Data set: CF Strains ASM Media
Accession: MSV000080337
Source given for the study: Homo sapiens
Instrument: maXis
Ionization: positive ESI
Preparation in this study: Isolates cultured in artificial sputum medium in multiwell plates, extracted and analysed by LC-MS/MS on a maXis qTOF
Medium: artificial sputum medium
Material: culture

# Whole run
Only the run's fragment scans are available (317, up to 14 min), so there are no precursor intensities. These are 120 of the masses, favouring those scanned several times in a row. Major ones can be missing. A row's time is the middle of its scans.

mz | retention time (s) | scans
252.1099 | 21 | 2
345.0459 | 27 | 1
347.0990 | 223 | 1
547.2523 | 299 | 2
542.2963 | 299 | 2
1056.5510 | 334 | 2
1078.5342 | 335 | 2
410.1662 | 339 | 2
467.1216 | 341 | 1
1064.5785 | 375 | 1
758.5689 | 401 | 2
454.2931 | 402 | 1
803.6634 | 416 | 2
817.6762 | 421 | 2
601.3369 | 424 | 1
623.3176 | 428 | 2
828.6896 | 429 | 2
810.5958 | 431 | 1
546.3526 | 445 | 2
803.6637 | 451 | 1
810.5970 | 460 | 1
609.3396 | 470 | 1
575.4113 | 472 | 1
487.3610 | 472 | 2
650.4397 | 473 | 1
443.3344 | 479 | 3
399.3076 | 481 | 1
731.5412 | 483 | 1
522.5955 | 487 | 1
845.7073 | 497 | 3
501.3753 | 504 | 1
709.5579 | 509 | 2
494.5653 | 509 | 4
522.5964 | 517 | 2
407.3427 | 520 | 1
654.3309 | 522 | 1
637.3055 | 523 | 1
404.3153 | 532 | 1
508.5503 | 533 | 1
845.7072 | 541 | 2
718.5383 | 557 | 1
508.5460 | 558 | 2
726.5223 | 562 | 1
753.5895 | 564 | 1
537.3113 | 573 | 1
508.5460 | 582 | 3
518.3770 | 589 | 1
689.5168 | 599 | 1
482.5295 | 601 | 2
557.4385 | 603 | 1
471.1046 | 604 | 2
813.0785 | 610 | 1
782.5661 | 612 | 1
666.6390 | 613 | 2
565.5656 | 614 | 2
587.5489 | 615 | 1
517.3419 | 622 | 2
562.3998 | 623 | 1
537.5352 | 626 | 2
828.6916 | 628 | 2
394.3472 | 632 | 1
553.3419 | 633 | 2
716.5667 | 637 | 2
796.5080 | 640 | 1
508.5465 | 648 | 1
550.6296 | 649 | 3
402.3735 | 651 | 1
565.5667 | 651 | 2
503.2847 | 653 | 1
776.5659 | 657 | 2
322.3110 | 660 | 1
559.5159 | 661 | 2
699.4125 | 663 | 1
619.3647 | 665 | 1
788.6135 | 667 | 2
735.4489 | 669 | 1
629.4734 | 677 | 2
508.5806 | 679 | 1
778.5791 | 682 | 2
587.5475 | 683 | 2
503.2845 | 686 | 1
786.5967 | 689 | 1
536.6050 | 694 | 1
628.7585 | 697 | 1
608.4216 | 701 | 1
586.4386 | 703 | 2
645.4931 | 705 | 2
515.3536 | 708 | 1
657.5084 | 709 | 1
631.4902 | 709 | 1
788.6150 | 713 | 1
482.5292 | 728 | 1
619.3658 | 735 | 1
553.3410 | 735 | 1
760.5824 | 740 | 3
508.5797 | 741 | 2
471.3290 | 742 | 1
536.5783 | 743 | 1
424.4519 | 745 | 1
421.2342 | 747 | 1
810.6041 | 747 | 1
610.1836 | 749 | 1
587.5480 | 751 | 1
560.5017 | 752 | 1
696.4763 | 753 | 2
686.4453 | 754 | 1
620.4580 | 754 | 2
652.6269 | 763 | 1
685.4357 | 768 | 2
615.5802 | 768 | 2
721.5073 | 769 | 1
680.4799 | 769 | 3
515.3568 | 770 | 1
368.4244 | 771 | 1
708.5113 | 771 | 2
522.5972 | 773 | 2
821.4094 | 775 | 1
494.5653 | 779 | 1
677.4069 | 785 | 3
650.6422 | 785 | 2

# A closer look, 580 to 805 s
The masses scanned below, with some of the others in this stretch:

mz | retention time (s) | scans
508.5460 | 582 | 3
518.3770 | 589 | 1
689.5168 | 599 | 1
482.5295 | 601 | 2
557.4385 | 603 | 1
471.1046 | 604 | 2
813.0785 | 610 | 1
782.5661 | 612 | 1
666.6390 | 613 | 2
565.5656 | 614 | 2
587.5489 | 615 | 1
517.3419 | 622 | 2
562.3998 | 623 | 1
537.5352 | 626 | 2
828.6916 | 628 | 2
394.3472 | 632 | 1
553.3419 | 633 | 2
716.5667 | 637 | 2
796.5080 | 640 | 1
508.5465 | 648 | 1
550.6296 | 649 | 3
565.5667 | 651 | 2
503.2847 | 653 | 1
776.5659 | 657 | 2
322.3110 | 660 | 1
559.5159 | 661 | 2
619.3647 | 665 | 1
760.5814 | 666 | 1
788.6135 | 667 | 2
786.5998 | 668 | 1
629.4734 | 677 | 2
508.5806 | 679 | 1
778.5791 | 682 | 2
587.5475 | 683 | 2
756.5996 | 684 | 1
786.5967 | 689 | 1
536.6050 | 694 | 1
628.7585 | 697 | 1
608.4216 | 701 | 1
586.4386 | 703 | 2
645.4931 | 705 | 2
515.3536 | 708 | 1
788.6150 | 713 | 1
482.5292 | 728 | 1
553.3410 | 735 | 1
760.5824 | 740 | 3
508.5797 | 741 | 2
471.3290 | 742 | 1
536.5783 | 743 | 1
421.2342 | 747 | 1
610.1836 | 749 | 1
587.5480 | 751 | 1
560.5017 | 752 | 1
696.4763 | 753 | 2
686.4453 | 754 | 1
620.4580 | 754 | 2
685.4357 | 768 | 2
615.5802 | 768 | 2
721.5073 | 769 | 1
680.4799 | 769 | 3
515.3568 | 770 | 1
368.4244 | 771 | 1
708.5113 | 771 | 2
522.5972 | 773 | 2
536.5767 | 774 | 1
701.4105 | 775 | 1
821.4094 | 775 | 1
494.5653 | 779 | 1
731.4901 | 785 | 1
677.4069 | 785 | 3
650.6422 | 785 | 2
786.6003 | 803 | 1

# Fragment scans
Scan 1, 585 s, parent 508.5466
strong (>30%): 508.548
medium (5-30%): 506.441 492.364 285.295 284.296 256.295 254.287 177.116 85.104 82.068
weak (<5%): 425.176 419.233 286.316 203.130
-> Tentative composition C34H70NO+. A better scan would help confirm this.

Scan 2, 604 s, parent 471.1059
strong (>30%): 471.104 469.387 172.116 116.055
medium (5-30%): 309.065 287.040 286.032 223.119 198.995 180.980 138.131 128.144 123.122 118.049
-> Tentative composition C26H16N4NaO4+. Another ion of the same compound would help confirm this.

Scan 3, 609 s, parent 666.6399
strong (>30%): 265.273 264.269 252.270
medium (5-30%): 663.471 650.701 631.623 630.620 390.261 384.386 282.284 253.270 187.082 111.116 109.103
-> C42H84NO4+; most likely C42H83NO4 as [M+H]+. No structure assigned. Some main peaks are unassigned, so the spectrum may be mixed.

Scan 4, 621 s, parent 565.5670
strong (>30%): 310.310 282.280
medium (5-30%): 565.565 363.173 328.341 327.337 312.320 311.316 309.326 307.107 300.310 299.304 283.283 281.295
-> [M+H]+ of C36H72N2O2; probably N-[2-(hexadecanoylamino)ethyl]octadecanamide, CCCCCCCCCCCCCCCCCC(=O)NCCNC(=O)CCCCCCCCCCCCCCC or a near isomer.
Annotated peaks: m/z 281.295 C18H37N2+; m/z 282.280 C18H36NO+; m/z 299.304 C18H39N2O+; m/z 309.326 C20H41N2+; m/z 310.310 C20H40NO+; m/z 327.337 C20H43N2O+; m/z 565.565 C36H73N2O2+ precursor

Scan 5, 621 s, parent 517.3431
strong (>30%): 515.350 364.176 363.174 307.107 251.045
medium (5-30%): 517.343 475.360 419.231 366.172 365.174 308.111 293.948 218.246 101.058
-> Tentative composition C31H50O4P+. Another ion of the same compound would help confirm this.
Annotated peaks: m/z 251.045 C12H12O4P+; m/z 307.107 C16H20O4P+; m/z 363.174 C20H28O4P+; m/z 517.343 C31H50O4P+ precursor

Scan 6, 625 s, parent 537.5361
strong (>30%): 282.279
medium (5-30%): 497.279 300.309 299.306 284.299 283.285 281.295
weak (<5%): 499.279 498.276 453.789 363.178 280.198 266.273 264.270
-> [M+H]+ of C34H68N2O2; a weak lead is N-[2-(hexadecanoylamino)ethyl]hexadecanamide, CCCCCCCCCCCCCCCC(=O)NCCNC(=O)CCCCCCCCCCCCCCC or something close to it. A better scan would help confirm this.
Annotated peaks: m/z 264.270 C18H34N+; m/z 281.295 C18H37N2+; m/z 282.279 C18H36NO+; m/z 299.306 C18H39N2O+

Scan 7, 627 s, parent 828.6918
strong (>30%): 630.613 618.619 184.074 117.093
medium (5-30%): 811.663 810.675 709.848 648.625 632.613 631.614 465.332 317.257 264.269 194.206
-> Mass differences fit NH3 to 811.663, C6H12O6 to 648.625. No formula scored well. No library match.

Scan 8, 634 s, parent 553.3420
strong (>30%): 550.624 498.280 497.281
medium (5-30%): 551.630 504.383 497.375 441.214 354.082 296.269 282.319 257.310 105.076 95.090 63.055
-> Mass differences fit C4H8 to 497.281. No formula scored well. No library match.

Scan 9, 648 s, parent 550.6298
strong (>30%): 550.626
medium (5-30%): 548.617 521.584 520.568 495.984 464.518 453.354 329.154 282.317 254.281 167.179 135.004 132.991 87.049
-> Tentative composition C38H80N+. Some main peaks are unassigned, so the spectrum may be mixed.

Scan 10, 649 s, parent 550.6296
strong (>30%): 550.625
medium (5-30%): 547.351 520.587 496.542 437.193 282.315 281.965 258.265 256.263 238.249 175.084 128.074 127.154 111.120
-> Tentative composition C38H80N+. Some main peaks are unassigned, so the spectrum may be mixed.

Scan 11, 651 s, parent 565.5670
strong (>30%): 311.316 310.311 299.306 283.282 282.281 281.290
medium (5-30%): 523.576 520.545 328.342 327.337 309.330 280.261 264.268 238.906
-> Tentative composition C36H73N2O2+.
Annotated peaks: m/z 264.268 C18H34N+; m/z 280.261 C18H34NO+; m/z 282.281 C18H36NO+; m/z 299.306 C18H39N2O+; m/z 310.311 C20H40NO+; m/z 327.337 C20H43N2O+; m/z 520.545 C35H70NO+
Chance of each structure for C36H72N2O2 [M+H]+: N-[2-(hexadecanoylamino)ethyl]octadecanamide, CCCCCCCCCCCCCCCCCC(=O)NCCNC(=O)CCCCCCCCCCCCCCC (32%); N-[4-(hexadecanoylamino)butyl]hexadecanamide, CCCCCCCCCCCCCCCC(=O)NCCCCNC(=O)CCCCCCCCCCCCCCC (7%); something else (61%)

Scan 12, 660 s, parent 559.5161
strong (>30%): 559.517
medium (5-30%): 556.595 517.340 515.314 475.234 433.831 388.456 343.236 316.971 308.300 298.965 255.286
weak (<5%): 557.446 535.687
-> Tentative composition C34H68N2NaO2+. Another ion of the same compound would help confirm this.

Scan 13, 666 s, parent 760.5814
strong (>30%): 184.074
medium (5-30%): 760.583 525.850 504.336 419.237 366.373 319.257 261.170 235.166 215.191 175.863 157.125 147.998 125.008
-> Fragments are those of a phosphatidylcholine. Mass fits PC 34:1, C42H82NO8P, as [M+H]+. Sum composition; the individual chains are not resolved.
Annotated peaks: m/z 184.074 C5H15NO4P+; m/z 261.170 C13H25O5+; m/z 366.373 C24H48NO+; m/z 760.583 C42H83NO8P+ precursor

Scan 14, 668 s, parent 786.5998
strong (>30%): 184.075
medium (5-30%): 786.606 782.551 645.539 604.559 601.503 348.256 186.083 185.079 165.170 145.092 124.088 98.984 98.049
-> PC 36:2, C44H84NO8P, [M+H]+; phosphatidylcholine by its class-specific fragments.
Annotated peaks: m/z 98.984 H4O4P+; m/z 348.256 C21H34NO3+; m/z 645.539 C41H74O3P+; m/z 786.606 C44H85NO8P+ precursor

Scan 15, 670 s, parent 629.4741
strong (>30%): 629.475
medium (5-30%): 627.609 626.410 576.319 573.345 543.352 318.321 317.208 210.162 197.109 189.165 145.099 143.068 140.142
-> Tentative composition C37H66NaO6+. A better scan would help confirm this.

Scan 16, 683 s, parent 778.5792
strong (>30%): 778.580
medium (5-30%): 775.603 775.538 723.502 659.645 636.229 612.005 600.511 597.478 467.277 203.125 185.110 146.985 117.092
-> The ion is C43H81NNaO9+. Another ion of the same compound would help confirm this.

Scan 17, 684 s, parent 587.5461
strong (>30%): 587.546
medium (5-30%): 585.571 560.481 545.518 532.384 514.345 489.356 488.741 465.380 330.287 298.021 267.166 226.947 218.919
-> Tentative composition C36H72N2NaO2+. Another ion of the same compound would help confirm this.

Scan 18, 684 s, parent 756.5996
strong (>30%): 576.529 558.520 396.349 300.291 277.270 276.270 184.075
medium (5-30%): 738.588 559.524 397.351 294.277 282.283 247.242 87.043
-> Mass differences fit H2O to 738.588. Fragments with one fitting formula: 87.043 C4H7O2+. No formula scored well. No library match.

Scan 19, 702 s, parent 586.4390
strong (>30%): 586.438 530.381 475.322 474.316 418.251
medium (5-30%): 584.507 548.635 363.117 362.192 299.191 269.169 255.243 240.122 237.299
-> Tentative composition C38H56N3O2+. A better scan would help confirm this.

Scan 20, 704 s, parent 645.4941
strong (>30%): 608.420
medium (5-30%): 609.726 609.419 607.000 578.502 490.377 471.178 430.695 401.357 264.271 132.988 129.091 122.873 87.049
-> Tentative composition C35H70N2O6P+. A better scan would help confirm this. Some main peaks are unassigned, so the spectrum may be mixed.

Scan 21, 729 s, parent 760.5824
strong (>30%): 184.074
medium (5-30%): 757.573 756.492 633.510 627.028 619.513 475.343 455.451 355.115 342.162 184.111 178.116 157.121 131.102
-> Tentative composition C42H83NO8P+. Class: Glycerophospholipids.
Annotated peaks: m/z 157.121 C9H17O2+

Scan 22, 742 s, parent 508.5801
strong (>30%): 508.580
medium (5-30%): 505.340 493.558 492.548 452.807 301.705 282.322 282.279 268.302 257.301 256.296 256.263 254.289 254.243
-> Tentative composition C35H74N+. A better scan would help confirm this.

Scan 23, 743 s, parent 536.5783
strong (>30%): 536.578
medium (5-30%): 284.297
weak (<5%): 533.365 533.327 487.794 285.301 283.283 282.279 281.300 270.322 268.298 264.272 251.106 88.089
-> [M+H]+ of C36H73NO; a weak lead is N-octadecyloctadecanamide, CCCCCCCCCCCCCCCCCCNC(=O)CCCCCCCCCCCCCCCCC or something close to it. Class: Fatty Acyls.
Annotated peaks: m/z 268.298 C18H38N+; m/z 282.279 C18H36NO+; m/z 284.297 C18H38NO+; m/z 536.578 C36H74NO+ precursor

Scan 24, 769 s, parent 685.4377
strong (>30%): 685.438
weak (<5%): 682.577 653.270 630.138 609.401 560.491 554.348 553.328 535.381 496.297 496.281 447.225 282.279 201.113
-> The ion is C42H63NaO4P+. Another ion of the same compound would help confirm this.

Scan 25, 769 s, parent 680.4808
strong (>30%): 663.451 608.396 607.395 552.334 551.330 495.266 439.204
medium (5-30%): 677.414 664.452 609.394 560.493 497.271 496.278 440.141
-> Tentative composition C42H67NO4P+.
Annotated peaks: m/z 439.204 C26H32O4P+; m/z 495.266 C30H40O4P+; m/z 551.330 C34H48O4P+; m/z 607.395 C38H56O4P+; m/z 663.451 C42H64O4P+; m/z 664.452 C41H63NO4P+

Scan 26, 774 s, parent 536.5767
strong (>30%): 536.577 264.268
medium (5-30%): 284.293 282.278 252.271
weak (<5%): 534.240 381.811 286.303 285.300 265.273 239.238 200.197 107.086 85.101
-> Tentative composition C36H74NO+.
Annotated peaks: m/z 85.101 C6H13+; m/z 107.086 C8H11+; m/z 239.238 C16H31O+; m/z 264.268 C18H34N+; m/z 282.278 C18H36NO+; m/z 284.293 C18H38NO+; m/z 536.577 C36H74NO+ precursor
Chance of each structure for C36H73NO [M+H]+: N-octadecyloctadecanamide, CCCCCCCCCCCCCCCCCCNC(=O)CCCCCCCCCCCCCCCCC (18%); 16-methyl-N-(16-methylheptadecyl)heptadecanamide, CC(C)CCCCCCCCCCCCCCCNC(=O)CCCCCCCCCCCCCCC(C)C (3%); something else (79%)

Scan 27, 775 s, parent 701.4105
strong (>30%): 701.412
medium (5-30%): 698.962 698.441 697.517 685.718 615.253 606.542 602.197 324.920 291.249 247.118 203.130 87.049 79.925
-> Tentative composition C42H63KO4P+. Another ion of the same compound would help confirm this. Some main peaks are unassigned, so the spectrum may be mixed.

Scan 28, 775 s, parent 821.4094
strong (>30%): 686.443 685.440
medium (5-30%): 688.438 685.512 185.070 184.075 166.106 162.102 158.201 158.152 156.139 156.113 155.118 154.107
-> Fragments with one fitting formula: 156.139 C9H18NO+. No formula scored well. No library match.

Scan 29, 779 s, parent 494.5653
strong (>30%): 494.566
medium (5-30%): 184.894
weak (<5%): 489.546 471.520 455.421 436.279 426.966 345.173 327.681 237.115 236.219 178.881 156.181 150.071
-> Tentative composition C34H72N+. A better scan would help confirm this.

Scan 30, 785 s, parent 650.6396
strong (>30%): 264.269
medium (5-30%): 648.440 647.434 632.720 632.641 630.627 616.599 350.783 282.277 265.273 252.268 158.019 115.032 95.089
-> Tentatively the lipid Cer 42:1;O2 (C42H83NO3, [M+H]+).
Annotated peaks: m/z 252.268 C17H34N+; m/z 264.269 C18H34N+; m/z 282.277 C18H36NO+; m/z 616.599 C41H78NO2+

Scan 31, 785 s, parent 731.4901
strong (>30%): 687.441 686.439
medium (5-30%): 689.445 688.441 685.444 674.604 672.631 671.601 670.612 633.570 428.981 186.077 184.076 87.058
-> Mass differences fit C3H6 to 689.445, C2H6O to 685.444. No formula scored well. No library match.

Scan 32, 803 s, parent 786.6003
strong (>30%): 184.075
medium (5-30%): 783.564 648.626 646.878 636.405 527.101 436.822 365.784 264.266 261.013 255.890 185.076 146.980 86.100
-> The ion is C44H85NO8P+.

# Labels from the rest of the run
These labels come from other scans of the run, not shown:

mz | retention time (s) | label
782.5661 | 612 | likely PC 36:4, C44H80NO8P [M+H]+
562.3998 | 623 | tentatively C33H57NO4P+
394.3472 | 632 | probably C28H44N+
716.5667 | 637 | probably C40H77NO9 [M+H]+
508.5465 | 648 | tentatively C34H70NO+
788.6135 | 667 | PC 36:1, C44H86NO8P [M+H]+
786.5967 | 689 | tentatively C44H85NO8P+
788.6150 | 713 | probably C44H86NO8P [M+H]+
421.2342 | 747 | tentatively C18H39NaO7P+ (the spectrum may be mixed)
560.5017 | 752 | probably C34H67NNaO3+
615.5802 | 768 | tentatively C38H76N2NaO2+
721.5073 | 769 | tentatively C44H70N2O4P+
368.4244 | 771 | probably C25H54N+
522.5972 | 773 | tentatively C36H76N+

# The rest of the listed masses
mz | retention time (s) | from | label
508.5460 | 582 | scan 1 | tentatively C34H70NO+
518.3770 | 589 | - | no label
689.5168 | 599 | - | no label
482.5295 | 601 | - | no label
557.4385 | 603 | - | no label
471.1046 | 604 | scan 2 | tentatively C26H16N4NaO4+
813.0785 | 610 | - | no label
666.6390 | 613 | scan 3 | probably C42H83NO4 [M+H]+ (the spectrum may be mixed)
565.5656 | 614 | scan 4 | likely N-[2-(hexadecanoylamino)ethyl]octadecanamide or an isomer, C36H72N2O2 [M+H]+, usually a lab contaminant
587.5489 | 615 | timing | probably [M+Na]+ of the molecule that gives 565.5656 (likely N-[2-(hexadecanoylamino)ethyl]octadecanamide or an isomer), usually a lab contaminant
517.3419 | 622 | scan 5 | tentatively C31H50O4P+
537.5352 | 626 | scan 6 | tentatively N-[2-(hexadecanoylamino)ethyl]hexadecanamide or an isomer, C34H68N2O2 [M+H]+, usually a lab contaminant
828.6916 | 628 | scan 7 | no label
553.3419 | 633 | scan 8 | no label
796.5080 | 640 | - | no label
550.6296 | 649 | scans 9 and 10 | tentatively C38H80N+ (the spectrum may be mixed)
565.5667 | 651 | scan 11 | tentatively C36H73N2O2+
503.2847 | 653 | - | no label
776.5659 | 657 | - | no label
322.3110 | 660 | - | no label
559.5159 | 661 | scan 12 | tentatively C34H68N2NaO2+
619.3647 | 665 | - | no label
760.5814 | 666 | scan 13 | PC 34:1, C42H82NO8P [M+H]+
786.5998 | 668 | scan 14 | PC 36:2, C44H84NO8P [M+H]+
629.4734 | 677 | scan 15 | tentatively C37H66NaO6+
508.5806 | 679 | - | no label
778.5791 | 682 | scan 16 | probably C43H81NNaO9+
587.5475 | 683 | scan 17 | tentatively C36H72N2NaO2+
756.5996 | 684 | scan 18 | no label
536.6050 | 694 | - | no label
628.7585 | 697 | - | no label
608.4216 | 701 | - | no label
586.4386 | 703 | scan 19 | tentatively C38H56N3O2+
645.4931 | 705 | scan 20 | tentatively C35H70N2O6P+ (the spectrum may be mixed)
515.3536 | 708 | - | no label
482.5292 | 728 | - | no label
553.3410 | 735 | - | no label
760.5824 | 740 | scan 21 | tentatively C42H83NO8P+
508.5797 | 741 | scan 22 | tentatively C35H74N+
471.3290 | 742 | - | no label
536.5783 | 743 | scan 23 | tentatively N-octadecyloctadecanamide or an isomer, C36H73NO [M+H]+, usually a lab contaminant
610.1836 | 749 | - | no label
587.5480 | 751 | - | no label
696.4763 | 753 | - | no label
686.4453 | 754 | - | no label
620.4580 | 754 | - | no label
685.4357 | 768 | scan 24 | probably C42H63NaO4P+
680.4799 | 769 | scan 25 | tentatively C42H67NO4P+
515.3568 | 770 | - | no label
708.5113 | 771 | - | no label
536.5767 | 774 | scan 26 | tentatively C36H74NO+
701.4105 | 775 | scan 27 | tentatively C42H63KO4P+ (the spectrum may be mixed)
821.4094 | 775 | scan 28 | no label
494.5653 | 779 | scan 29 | tentatively C34H72N+
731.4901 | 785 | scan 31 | no label
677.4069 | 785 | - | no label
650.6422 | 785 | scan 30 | tentatively Cer 42:1;O2, C42H83NO3 [M+H]+
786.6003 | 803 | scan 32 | C44H85NO8P+

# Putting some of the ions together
- At 614 s, 2 masses probably come from one molecule, likely N-[2-(hexadecanoylamino)ethyl]octadecanamide or an isomer (C36H72N2O2), usually a lab contaminant: 565.5656 [M+H]+ and 587.5489 [M+Na]+.